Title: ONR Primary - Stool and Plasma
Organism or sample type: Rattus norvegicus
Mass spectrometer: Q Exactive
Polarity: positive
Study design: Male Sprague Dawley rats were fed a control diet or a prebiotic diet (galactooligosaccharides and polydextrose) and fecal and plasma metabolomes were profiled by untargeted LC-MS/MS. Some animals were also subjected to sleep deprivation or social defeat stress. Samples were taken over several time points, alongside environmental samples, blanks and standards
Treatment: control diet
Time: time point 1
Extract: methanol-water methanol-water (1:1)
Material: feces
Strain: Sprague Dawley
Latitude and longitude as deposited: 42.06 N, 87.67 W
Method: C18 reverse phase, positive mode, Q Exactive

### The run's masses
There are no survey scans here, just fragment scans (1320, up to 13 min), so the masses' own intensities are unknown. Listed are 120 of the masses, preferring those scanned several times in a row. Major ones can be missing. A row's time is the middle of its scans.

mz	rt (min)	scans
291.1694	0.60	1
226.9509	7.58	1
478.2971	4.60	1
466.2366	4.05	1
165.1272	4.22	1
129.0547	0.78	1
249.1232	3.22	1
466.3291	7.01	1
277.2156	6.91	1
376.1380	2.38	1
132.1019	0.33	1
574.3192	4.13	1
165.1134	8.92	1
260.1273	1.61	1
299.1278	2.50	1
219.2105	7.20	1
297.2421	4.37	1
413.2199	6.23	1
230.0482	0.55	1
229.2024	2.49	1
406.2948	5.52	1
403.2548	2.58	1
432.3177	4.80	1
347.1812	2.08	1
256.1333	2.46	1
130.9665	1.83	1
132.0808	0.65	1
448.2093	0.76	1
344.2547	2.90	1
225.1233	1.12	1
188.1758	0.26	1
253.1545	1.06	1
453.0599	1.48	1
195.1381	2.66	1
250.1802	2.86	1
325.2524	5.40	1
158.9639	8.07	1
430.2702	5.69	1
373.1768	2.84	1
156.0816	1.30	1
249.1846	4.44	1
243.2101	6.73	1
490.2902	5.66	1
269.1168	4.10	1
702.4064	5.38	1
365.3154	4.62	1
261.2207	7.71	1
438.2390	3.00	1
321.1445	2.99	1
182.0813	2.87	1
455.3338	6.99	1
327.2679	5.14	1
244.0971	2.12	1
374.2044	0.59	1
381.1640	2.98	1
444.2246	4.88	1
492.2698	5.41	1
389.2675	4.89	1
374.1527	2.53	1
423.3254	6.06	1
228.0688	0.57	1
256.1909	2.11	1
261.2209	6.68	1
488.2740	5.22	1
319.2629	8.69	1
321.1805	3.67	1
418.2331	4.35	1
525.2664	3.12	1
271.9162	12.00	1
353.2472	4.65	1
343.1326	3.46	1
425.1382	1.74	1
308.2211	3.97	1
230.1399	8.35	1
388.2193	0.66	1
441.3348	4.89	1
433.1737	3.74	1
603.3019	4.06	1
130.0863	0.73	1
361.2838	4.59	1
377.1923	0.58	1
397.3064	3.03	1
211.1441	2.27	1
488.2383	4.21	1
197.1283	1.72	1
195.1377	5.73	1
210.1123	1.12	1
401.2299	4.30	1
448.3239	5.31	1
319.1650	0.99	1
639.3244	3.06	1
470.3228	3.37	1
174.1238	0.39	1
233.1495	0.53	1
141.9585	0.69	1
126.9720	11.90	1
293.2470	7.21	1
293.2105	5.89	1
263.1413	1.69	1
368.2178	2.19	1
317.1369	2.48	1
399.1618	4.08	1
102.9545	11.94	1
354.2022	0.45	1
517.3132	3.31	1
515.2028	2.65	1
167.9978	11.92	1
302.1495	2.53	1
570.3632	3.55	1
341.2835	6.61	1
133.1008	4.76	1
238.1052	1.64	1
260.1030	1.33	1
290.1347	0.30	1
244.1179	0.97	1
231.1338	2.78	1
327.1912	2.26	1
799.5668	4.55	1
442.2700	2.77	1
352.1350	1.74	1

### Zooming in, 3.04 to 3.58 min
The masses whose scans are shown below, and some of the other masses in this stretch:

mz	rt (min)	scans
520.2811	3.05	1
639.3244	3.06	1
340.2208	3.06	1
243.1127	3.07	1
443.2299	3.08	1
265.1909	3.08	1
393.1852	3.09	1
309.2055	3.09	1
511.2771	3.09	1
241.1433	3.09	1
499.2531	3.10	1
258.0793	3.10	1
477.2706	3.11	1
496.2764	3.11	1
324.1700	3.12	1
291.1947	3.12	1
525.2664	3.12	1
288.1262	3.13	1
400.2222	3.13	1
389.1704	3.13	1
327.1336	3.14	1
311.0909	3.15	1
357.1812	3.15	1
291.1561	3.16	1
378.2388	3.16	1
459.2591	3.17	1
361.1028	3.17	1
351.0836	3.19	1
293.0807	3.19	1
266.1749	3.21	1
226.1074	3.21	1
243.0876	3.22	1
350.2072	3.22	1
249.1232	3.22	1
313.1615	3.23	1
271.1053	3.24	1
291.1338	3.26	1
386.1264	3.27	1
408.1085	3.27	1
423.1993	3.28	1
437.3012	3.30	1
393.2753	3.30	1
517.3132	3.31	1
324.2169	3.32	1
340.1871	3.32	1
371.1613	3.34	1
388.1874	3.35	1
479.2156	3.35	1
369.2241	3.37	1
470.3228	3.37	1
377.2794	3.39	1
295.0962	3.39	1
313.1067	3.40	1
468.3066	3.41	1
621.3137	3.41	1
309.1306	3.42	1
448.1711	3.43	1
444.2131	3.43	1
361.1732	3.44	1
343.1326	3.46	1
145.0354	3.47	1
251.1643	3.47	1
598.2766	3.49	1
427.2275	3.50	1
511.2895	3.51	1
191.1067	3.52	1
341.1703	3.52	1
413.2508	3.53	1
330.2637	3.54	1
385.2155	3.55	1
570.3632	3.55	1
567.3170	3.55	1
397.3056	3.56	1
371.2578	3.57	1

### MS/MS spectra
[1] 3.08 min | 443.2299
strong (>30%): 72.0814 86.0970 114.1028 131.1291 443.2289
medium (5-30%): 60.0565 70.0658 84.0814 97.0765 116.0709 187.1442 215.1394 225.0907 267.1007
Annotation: C23H31N4O5+; most likely C23H30N4O5 as [M+H]+. No structure assigned. Confidence 0.95.
Peak assignments: 70.0658 = C4H8N+ | 72.0814 = C4H10N+ | 84.0814 = C5H10N+ | 86.0970 = C5H12N+ | 97.0765 = C5H9N2+ | 114.1028 = C5H12N3+ | 116.0709 = C5H10NO2+ | 131.1291 = C5H15N4+ | 187.1442 = C9H19N2O2+ | 215.1394 = C10H19N2O3+ | 225.0907 = C15H13O2+ | 267.1007 = C15H13N3O2+• | 443.2289 = C23H31N4O5+ (precursor)

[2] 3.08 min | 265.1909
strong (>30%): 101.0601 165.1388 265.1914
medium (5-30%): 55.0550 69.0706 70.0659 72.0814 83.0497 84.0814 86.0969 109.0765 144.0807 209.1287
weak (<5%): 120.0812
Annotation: Tentative composition C15H25N2O2+. Confidence 0.63.
Peak assignments: 55.0550 = C4H7+ | 69.0706 = C5H9+ | 70.0659 = C4H8N+ | 72.0814 = C4H10N+ | 83.0497 = C5H7O+ | 84.0814 = C5H10N+ | 86.0969 = C5H12N+ | 101.0601 = C5H9O2+ | 109.0765 = C6H9N2+ | 120.0812 = C8H10N+ | 144.0807 = C10H10N+ | 165.1388 = C10H17N2+ | 209.1287 = C11H17N2O2+ (C4H8 lost) | 265.1914 = C15H25N2O2+ (precursor)

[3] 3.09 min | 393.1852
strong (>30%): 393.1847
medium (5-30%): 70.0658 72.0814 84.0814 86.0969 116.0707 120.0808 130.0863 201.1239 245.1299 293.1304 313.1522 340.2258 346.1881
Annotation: Small ions: 130.0863 C6H12NO2+, 120.0808 C8H10N+, 116.0707 C5H10NO2+, 86.0969 C5H12N+, 84.0814 C5H10N+, 72.0814 C4H10N+, 70.0658 C4H8N+. Often a marker: 120.0808 (phenylalanine immonium), 86.0969 (leucine or isoleucine immonium), 84.0814 (lysine or pipecolate immonium); isomers are possible. Ranked ion formulas (unconfirmed): C16H29N2O9+ 0.14.

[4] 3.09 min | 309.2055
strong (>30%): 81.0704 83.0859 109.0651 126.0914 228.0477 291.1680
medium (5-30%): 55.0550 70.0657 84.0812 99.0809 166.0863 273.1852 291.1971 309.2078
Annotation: Neutral losses: 2 H2O to 273.1852. Small ions: 109.0651 C7H9O+, 99.0809 C6H11O+, 84.0812 C5H10N+, 83.0859 C6H11+, 81.0704 C6H9+, 70.0657 C4H8N+, 55.0550 C4H7+. Often a marker: 84.0812 (lysine or pipecolate immonium); isomers are possible.

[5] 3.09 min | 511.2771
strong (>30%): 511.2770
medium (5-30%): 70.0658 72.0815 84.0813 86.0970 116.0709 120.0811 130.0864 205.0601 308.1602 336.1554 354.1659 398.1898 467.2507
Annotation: Small ions: 130.0864 C6H12NO2+, 120.0811 C8H10N+, 116.0709 C5H10NO2+, 86.0970 C5H12N+, 84.0813 C5H10N+, 72.0815 C4H10N+, 70.0658 C4H8N+. Often a marker: 120.0811 (phenylalanine immonium), 86.0970 (leucine or isoleucine immonium), 84.0813 (lysine or pipecolate immonium); isomers are possible.

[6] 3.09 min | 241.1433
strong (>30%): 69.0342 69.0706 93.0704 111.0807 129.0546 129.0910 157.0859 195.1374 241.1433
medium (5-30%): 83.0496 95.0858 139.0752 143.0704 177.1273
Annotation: Neutral losses: CH2O2 to 195.1374, CH2O2 + H2O to 177.1273, C6H10O4 to 95.0858. Small ions: 143.0704 C7H11O3+, 129.0910 C7H13O2+, 111.0807 C7H11O+, 95.0858 C7H11+, 93.0704 C7H9+, 83.0496 C5H7O+, 69.0706 C5H9+, 69.0342 C4H5O+.

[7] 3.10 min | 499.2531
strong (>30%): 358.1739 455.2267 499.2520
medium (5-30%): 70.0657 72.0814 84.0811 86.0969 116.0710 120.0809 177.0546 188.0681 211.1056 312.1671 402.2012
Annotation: C24H36N4NaO6+; most likely C24H36N4O6 as [M+Na]+. No structure assigned. Confidence 0.93.
Peak assignments: 70.0657 = C4H8N+ | 72.0814 = C4H10N+ | 84.0811 = C5H10N+ | 86.0969 = C5H12N+ | 116.0710 = C5H10NO2+ | 120.0809 = C8H10N+ | 177.0546 = C10H9O3+ | 188.0681 = C9H11NNaO2+ | 211.1056 = C8H16N2NaO3+ | 358.1739 = C17H25N3NaO4+ | 402.2012 = C19H29N3NaO5+ (C5H7NO lost) | 455.2267 = C22H32N4NaO5+ (C2H4O lost) | 499.2520 = C24H36N4NaO6+ (precursor)
Ranked candidates for C24H36N4O6 [M+Na]+: CCC(C)C(N)C(=O)NC(C(=O)NC(Cc1ccccc1)C(=O)N1CCCC1C(=O)O)C(C)O (in silico) (10%) | CCC(C)C(NC(=O)C(N)C(C)O)C(=O)NC(Cc1ccccc1)C(=O)N1CCCC1C(=O)O (in silico) (4%) | something else (86%)

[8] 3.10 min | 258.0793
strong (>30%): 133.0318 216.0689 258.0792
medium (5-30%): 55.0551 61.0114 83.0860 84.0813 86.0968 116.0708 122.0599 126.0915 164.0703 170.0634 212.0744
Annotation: Level 4: C11H15NO4S | [M+H]+.
Peak assignments: 55.0551 = C4H7+ | 61.0114 = C2H5S+ | 83.0860 = C6H11+ | 84.0813 = C5H10N+ | 86.0968 = C5H12N+ | 116.0708 = C5H10NO2+ | 122.0599 = C7H8NO+ | 126.0915 = C7H12NO+ | 133.0318 = C5H9O2S+ | 164.0703 = C9H10NO2+ (C2H6O2S lost) | 170.0634 = C8H12NOS+ (C3H4O3 lost) | 212.0744 = C10H14NO2S+ (CH2O2 lost) | 216.0689 = C9H14NO3S+ (C2H2O lost) | 258.0792 = C11H16NO4S+ (precursor)

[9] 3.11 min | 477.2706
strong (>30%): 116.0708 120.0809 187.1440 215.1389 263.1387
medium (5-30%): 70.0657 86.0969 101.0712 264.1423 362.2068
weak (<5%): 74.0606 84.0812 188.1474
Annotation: Appears at about the same time as scan 7, and the two masses fit one molecule, C24H36N4O6, as [M+Na]+ there and [M+H]+ here. The ion is then C24H37N4O6+.
Peak assignments: 70.0657 = C4H8N+ | 74.0606 = C3H8NO+ | 84.0812 = C5H10N+ | 86.0969 = C5H12N+ | 101.0712 = C4H9N2O+ | 116.0708 = C5H10NO2+ | 120.0809 = C8H10N+ | 187.1440 = C9H19N2O2+ | 215.1389 = C10H19N2O3+ | 263.1387 = C14H19N2O3+ | 362.2068 = C19H28N3O4+
Ranked candidates for C24H36N4O6 [M+H]+: CCC(C)C(NC(=O)C(N)C(C)O)C(=O)NC(Cc1ccccc1)C(=O)N1CCCC1C(=O)O (in silico) (19%) | CC(C)CC(NC(=O)C(N)C(C)O)C(=O)NC(Cc1ccccc1)C(=O)N1CCCC1C(=O)O (in silico) (3%) | something else (78%)

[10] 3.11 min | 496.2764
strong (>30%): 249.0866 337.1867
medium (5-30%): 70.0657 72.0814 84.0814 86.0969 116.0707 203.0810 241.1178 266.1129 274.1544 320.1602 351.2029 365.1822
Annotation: Small ions: 116.0707 C5H10NO2+, 86.0969 C5H12N+, 84.0814 C5H10N+, 72.0814 C4H10N+, 70.0657 C4H8N+. Often a marker: 86.0969 (leucine or isoleucine immonium); isomers are possible.

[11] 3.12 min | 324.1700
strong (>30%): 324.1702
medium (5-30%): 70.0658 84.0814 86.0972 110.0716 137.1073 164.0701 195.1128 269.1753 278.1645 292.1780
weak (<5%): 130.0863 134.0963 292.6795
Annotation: C19H22N3O2+; most likely C19H21N3O2 as [M+H]+. No structure assigned. A better scan would help confirm this. Confidence 0.75.
Peak assignments: 70.0658 = C4H8N+ | 84.0814 = C5H10N+ | 86.0972 = C5H12N+ | 110.0716 = C5H8N3+ | 130.0863 = C6H12NO2+ | 134.0963 = C9H12N+ | 137.1073 = C8H13N2+ | 164.0701 = C9H10NO2+ | 195.1128 = C10H15N2O2+ | 278.1645 = C18H20N3+ (CH2O2 lost) | 324.1702 = C19H22N3O2+ (precursor)

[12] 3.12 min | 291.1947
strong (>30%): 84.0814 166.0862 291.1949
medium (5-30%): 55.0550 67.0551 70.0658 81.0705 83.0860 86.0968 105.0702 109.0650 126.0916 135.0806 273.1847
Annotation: Neutral losses: H2O to 273.1847. Small ions: 135.0806 C9H11O+, 126.0916 C7H12NO+, 109.0650 C7H9O+, 105.0702 C8H9+, 86.0968 C5H12N+, 84.0814 C5H10N+, 83.0860 C6H11+, 81.0705 C6H9+, 70.0658 C4H8N+, 67.0551 C5H7+, 55.0550 C4H7+. Often a marker: 84.0814 (lysine or pipecolate immonium), 70.0658 (proline immonium); isomers are possible.

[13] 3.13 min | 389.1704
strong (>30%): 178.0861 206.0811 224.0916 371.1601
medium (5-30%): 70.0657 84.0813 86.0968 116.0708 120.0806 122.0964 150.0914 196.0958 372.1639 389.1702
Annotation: Composition C20H25N2O6+; not identified further. Confidence 0.91.
Peak assignments: 70.0657 = C4H8N+ | 84.0813 = C5H10N+ | 86.0968 = C5H12N+ | 116.0708 = C5H10NO2+ | 120.0806 = C8H10N+ | 122.0964 = C8H12N+ | 150.0914 = C9H12NO+ | 178.0861 = C10H12NO2+ | 206.0811 = C11H12NO3+ | 224.0916 = C11H14NO4+ | 371.1601 = C20H23N2O5+ (H2O lost) | 389.1702 = C20H25N2O6+ (precursor)

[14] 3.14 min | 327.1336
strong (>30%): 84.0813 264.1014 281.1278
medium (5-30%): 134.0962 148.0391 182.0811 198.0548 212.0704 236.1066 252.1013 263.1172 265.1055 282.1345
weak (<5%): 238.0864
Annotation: C18H19N2O4+; most likely C18H18N2O4 as [M+H]+. No structure assigned. Confidence 0.83.
Peak assignments: 84.0813 = C5H10N+ | 134.0962 = C9H12N+ | 148.0391 = C8H6NO2+ | 182.0811 = C9H12NO3+ | 198.0548 = C12H8NO2+ | 212.0704 = C13H10NO2+ | 236.1066 = C16H14NO+ (C2H5NO3 lost) | 238.0864 = C15H12NO2+ (C3H7NO2 lost) | 252.1013 = C16H14NO2+ (C2H5NO2 lost) | 263.1172 = C17H15N2O+ (CH2O2 + H2O lost) | 264.1014 = C17H14NO2+ (CH5NO2 lost) | 281.1278 = C17H17N2O2+ (CH2O2 lost)
Ranked candidates for C18H18N2O4 [M+H]+: NC(CCCCN1C(=O)c2cccc3cccc(c23)C1=O)C(=O)O (in silico) (18%) | something else (82%)

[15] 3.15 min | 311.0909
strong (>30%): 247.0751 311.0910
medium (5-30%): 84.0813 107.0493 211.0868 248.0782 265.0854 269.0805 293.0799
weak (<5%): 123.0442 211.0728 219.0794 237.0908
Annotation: Composition C18H15O5+; not identified further. Confidence 0.93.
Peak assignments: 107.0493 = C7H7O+ | 123.0442 = C7H7O2+ | 237.0908 = C16H13O2+ (C2H2O3 lost) | 247.0751 = C17H11O2+ (CH2O2 + H2O lost) | 265.0854 = C17H13O3+ (CH2O2 lost) | 269.0805 = C16H13O4+ (C2H2O lost) | 311.0910 = C18H15O5+ (precursor)

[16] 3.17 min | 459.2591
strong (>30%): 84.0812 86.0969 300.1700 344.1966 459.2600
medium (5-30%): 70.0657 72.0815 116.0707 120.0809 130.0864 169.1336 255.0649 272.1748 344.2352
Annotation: Composition C24H35N4O5+; not identified further. This ion alone may not settle the call. Confidence 0.92.
Peak assignments: 70.0657 = C4H8N+ | 72.0815 = C4H10N+ | 84.0812 = C5H10N+ | 86.0969 = C5H12N+ | 116.0707 = C5H10NO2+ | 120.0809 = C8H10N+ | 130.0864 = C6H12NO2+ | 169.1336 = C9H17N2O+ | 255.0649 = C15H11O4+ | 300.1700 = C17H22N3O2+ | 344.1966 = C19H26N3O3+ | 459.2600 = C24H35N4O5+ (precursor)

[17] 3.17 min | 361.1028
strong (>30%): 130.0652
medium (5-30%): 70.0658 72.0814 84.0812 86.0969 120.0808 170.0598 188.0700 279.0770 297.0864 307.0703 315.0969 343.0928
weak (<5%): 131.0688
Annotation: Formula C17H16N2O7 ([M+H]+), rings plus double bonds: 11. No structure assigned.
Peak assignments: 70.0658 = C4H8N+ | 72.0814 = C4H10N+ | 84.0812 = C5H10N+ | 120.0808 = C8H10N+ | 130.0652 = C9H8N+ | 170.0598 = C11H8NO+ | 188.0700 = C11H10NO2+ | 279.0770 = C16H11N2O3+ | 297.0864 = C16H13N2O4+ (CH2O2 + H2O lost) | 307.0703 = C14H13NO7+• | 315.0969 = C16H15N2O5+ (CH2O2 lost) | 343.0928 = C17H15N2O6+ (H2O lost)

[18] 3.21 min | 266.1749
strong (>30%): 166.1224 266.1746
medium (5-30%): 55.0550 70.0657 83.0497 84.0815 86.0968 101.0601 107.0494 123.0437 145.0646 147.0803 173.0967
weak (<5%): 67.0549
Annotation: Composition C15H24NO3+; not identified further. Confidence 0.98.
Peak assignments: 55.0550 = C4H7+ | 67.0549 = C5H7+ | 70.0657 = C4H8N+ | 83.0497 = C5H7O+ | 84.0815 = C5H10N+ | 86.0968 = C5H12N+ | 101.0601 = C5H9O2+ | 107.0494 = C7H7O+ | 123.0437 = C7H7O2+ | 145.0646 = C10H9O+ | 147.0803 = C10H11O+ | 166.1224 = C10H16NO+ | 173.0967 = C12H13O+ | 266.1746 = C15H24NO3+ (precursor)

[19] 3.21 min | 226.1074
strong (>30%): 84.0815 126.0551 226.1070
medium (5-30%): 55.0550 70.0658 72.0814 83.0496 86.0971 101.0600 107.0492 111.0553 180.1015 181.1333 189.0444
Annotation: C11H16NO4+; most likely C11H15NO4 as [M+H]+. No structure assigned. Confidence 0.71.
Peak assignments: 55.0550 = C4H7+ | 70.0658 = C4H8N+ | 72.0814 = C4H10N+ | 83.0496 = C5H7O+ | 84.0815 = C5H10N+ | 86.0971 = C5H12N+ | 101.0600 = C5H9O2+ | 107.0492 = C7H7O+ | 126.0551 = C6H8NO2+ | 180.1015 = C10H14NO2+ (CH2O2 lost) | 226.1070 = C11H16NO4+ (precursor)

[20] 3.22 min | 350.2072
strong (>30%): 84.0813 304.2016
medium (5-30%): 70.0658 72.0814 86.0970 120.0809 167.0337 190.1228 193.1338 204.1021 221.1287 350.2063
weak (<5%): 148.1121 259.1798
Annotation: Composition C18H28N3O4+; not identified further. Confidence 0.98.
Peak assignments: 70.0658 = C4H8N+ | 72.0814 = C4H10N+ | 84.0813 = C5H10N+ | 86.0970 = C5H12N+ | 120.0809 = C8H10N+ | 148.1121 = C10H14N+ | 167.0337 = C8H7O4+ | 190.1228 = C12H16NO+ | 193.1338 = C11H17N2O+ | 204.1021 = C12H14NO2+ | 221.1287 = C12H17N2O2+ | 259.1798 = C16H23N2O+ (C2H5NO3 lost) | 304.2016 = C17H26N3O2+ (CH2O2 lost) | 350.2063 = C18H28N3O4+ (precursor)

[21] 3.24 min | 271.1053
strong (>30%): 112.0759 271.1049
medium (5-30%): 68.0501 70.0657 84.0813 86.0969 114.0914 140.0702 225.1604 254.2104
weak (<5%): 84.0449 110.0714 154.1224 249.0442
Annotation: C13H16N2NaO3+; most likely C13H16N2O3 as [M+Na]+. No structure assigned. This ion alone may not settle the call. Confidence 0.87.
Peak assignments: 68.0501 = C4H6N+ | 70.0657 = C4H8N+ | 84.0449 = C4H6NO+ | 84.0813 = C5H10N+ | 86.0969 = C5H12N+ | 112.0759 = C6H10NO+ | 114.0914 = C6H12NO+ | 140.0702 = C7H10NO2+ | 271.1049 = C13H16N2NaO3+ (precursor)

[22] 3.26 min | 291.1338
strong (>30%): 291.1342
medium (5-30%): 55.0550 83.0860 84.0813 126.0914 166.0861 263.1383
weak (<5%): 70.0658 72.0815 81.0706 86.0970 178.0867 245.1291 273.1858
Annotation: Tentative composition C15H19N2O4+. Confidence 0.82.
Peak assignments: 55.0550 = C4H7+ | 70.0658 = C4H8N+ | 72.0815 = C4H10N+ | 81.0706 = C6H9+ | 83.0860 = C6H11+ | 84.0813 = C5H10N+ | 86.0970 = C5H12N+ | 126.0914 = C7H12NO+ | 166.0861 = C9H12NO2+ | 178.0867 = C10H12NO2+ | 245.1291 = C14H17N2O2+ (CH2O2 lost) | 263.1383 = C14H19N2O3+ (CO lost) | 291.1342 = C15H19N2O4+ (precursor)

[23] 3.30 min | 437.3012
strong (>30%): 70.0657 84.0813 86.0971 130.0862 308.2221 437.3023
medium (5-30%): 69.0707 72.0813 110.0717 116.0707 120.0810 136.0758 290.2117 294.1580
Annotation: Ranked ion formulas (unconfirmed): C24H41N2O5+ 0.73. If right, neutral C24H40N2O5, [M+H]+. If C24H41N2O5+: assigned product ions: 308.2221 C18H30NO3+, 290.2117 C18H28NO2+, 136.0758 C8H10NO+, 130.0862 C6H12NO2+, 120.0810 C8H10N+, 116.0707 C5H10NO2+, 86.0971 C5H12N+, 84.0813 C5H10N+, 72.0813 C4H10N+, 70.0657 C4H8N+, 69.0707 C5H9+.

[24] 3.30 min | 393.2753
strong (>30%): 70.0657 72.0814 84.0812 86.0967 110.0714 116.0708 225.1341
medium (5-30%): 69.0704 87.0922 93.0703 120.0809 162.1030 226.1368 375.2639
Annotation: Small ions: 162.1030 C9H12N3+, 120.0809 C8H10N+, 116.0708 C5H10NO2+, 110.0714 C5H8N3+, 93.0703 C7H9+, 87.0922 C4H11N2+, 86.0967 C5H12N+, 84.0812 C5H10N+, 72.0814 C4H10N+, 70.0657 C4H8N+, 69.0704 C5H9+. Often a marker: 120.0809 (phenylalanine immonium), 110.0714 (histidine immonium), 86.0967 (leucine or isoleucine immonium); isomers are possible.

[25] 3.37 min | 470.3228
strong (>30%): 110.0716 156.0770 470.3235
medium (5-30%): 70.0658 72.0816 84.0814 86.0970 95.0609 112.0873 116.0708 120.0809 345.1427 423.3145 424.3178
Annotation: Neutral losses: CH2O2 to 424.3178. Small ions: 156.0770 C6H10N3O2+, 120.0809 C8H10N+, 116.0708 C5H10NO2+, 112.0873 C5H10N3+, 110.0716 C5H8N3+, 95.0609 C5H7N2+, 86.0970 C5H12N+, 84.0814 C5H10N+, 72.0816 C4H10N+, 70.0658 C4H8N+. Often a marker: 120.0809 (phenylalanine immonium), 110.0716 (histidine immonium), 86.0970 (leucine or isoleucine immonium); isomers are possible. Ranked ion formulas (unconfirmed): C24H44N3O6+ 0.26.

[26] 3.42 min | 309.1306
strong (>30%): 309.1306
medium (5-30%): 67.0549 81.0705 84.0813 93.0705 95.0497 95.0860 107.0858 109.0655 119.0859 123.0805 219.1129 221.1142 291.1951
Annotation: Small ions: 123.0805 C8H11O+, 119.0859 C9H11+, 109.0655 C7H9O+, 107.0858 C8H11+, 95.0860 C7H11+, 95.0497 C6H7O+, 93.0705 C7H9+, 84.0813 C5H10N+, 81.0705 C6H9+, 67.0549 C5H7+. Often a marker: 84.0813 (lysine or pipecolate immonium); isomers are possible.

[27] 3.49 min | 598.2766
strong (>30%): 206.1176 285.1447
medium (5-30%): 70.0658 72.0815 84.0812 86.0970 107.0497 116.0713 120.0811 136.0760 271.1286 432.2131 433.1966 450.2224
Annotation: Small ions: 136.0760 C8H10NO+, 120.0811 C8H10N+, 116.0713 C5H10NO2+, 107.0497 C7H7O+, 86.0970 C5H12N+, 84.0812 C5H10N+, 72.0815 C4H10N+, 70.0658 C4H8N+. Often a marker: 120.0811 (phenylalanine immonium), 86.0970 (leucine or isoleucine immonium), 70.0658 (proline immonium); isomers are possible.

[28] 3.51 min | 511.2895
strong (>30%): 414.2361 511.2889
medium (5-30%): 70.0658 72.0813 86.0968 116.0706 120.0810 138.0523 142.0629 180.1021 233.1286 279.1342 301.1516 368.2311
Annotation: C26H40N4NaO5+; most likely C26H40N4O5 as [M+Na]+. No structure assigned. Confidence 0.79.
Peak assignments: 70.0658 = C4H8N+ | 72.0813 = C4H10N+ | 86.0968 = C5H12N+ | 116.0706 = C5H10NO2+ | 120.0810 = C8H10N+ | 138.0523 = C5H9NNaO2+ | 142.0629 = C8H9NNa+ | 180.1021 = C10H14NO2+ | 233.1286 = C13H17N2O2+ | 279.1342 = C14H19N2O4+ | 368.2311 = C20H31N3NaO2+ | 414.2361 = C21H33N3NaO4+ (C5H7NO lost) | 511.2889 = C26H40N4NaO5+ (precursor)

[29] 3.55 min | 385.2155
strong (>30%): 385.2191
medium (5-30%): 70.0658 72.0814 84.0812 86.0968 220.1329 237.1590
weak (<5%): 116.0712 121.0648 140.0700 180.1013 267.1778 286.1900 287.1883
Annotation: Small ions: 121.0648 C8H9O+, 116.0712 C5H10NO2+, 86.0968 C5H12N+, 84.0812 C5H10N+, 72.0814 C4H10N+, 70.0658 C4H8N+. Often a marker: 86.0968 (leucine or isoleucine immonium), 84.0812 (lysine or pipecolate immonium), 70.0658 (proline immonium); isomers are possible. Ranked ion formulas (unconfirmed): C19H33N2O4S+ 0.22.

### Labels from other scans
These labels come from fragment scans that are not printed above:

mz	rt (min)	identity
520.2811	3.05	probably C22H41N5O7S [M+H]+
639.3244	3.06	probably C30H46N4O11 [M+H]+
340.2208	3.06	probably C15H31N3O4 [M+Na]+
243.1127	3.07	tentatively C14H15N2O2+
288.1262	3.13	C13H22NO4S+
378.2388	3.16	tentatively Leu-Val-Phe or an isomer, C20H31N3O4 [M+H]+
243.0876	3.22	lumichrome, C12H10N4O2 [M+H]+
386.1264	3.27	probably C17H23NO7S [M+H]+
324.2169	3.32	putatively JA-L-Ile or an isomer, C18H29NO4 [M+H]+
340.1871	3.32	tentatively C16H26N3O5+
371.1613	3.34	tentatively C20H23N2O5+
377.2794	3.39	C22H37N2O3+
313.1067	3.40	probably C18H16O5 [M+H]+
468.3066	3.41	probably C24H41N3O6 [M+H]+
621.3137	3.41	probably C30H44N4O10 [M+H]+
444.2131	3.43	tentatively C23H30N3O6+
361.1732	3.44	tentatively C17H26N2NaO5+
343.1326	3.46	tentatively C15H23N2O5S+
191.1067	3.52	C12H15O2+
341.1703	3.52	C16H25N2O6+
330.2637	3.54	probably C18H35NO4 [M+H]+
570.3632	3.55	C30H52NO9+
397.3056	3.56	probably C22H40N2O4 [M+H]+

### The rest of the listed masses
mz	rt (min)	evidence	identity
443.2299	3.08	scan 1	probably C23H30N4O5 [M+H]+
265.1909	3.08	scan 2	tentatively C15H25N2O2+
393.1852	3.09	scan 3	not assigned
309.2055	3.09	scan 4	not assigned
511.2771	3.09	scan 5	not assigned
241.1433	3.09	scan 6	not assigned
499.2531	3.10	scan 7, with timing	probably [M+Na]+ of the molecule that gives 477.2706 (C24H36N4O6)
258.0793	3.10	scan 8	probably C11H15NO4S [M+H]+
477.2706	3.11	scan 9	probably C24H36N4O6 [M+H]+
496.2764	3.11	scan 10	not assigned
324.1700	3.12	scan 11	probably C19H21N3O2 [M+H]+
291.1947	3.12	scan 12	not assigned
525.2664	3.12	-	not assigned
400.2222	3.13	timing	probably [M+Na]+ of the molecule that gives 378.2388 (tentatively Leu-Val-Phe or an isomer)
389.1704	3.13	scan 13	C20H25N2O6+
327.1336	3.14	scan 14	probably C18H18N2O4 [M+H]+
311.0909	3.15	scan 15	C18H15O5+
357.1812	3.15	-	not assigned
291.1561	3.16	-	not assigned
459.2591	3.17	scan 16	probably C24H35N4O5+
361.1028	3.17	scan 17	probably C17H16N2O7 [M+H]+
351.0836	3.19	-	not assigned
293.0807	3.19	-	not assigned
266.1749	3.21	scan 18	C15H24NO3+
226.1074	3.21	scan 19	probably C11H15NO4 [M+H]+
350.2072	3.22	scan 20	C18H28N3O4+
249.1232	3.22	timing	probably [M+H]+ of the molecule that gives 271.1053 (C13H16N2O3)
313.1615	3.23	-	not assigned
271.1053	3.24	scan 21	probably C13H16N2O3 [M+Na]+
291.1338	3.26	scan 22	tentatively C15H19N2O4+
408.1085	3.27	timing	probably [M+Na]+ of the molecule that gives 386.1264 (C17H23NO7S)
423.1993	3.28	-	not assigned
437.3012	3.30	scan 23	not assigned
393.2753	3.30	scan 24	not assigned
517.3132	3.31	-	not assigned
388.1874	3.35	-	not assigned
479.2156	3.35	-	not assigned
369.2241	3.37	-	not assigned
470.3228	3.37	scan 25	not assigned
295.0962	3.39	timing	probably [M+H-H2O]+ of the molecule that gives 313.1067 (C18H16O5)
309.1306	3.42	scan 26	not assigned
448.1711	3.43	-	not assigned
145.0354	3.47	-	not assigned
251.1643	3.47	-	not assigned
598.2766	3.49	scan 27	not assigned
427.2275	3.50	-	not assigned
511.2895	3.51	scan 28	probably C26H40N4O5 [M+Na]+
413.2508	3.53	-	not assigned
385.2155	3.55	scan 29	not assigned
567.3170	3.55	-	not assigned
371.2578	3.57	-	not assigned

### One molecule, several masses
- At 3.11 min, 2 masses probably come from one molecule, C24H36N4O6: 477.2706 [M+H]+ and 499.2531 [M+Na]+.
- At 3.16 min, 2 masses probably come from one molecule, tentatively Leu-Val-Phe or an isomer (C20H31N3O4): 378.2388 [M+H]+ and 400.2222 [M+Na]+.
- At 3.24 min, 2 masses probably come from one molecule, C13H16N2O3: 271.1053 [M+Na]+ and 249.1232 [M+H]+.
- At 3.27 min, 2 masses probably come from one molecule, C17H23NO7S: 386.1264 [M+H]+ and 408.1085 [M+Na]+.
- At 3.40 min, 2 masses probably come from one molecule, C18H16O5: 313.1067 [M+H]+ and 295.0962 [M+H-H2O]+.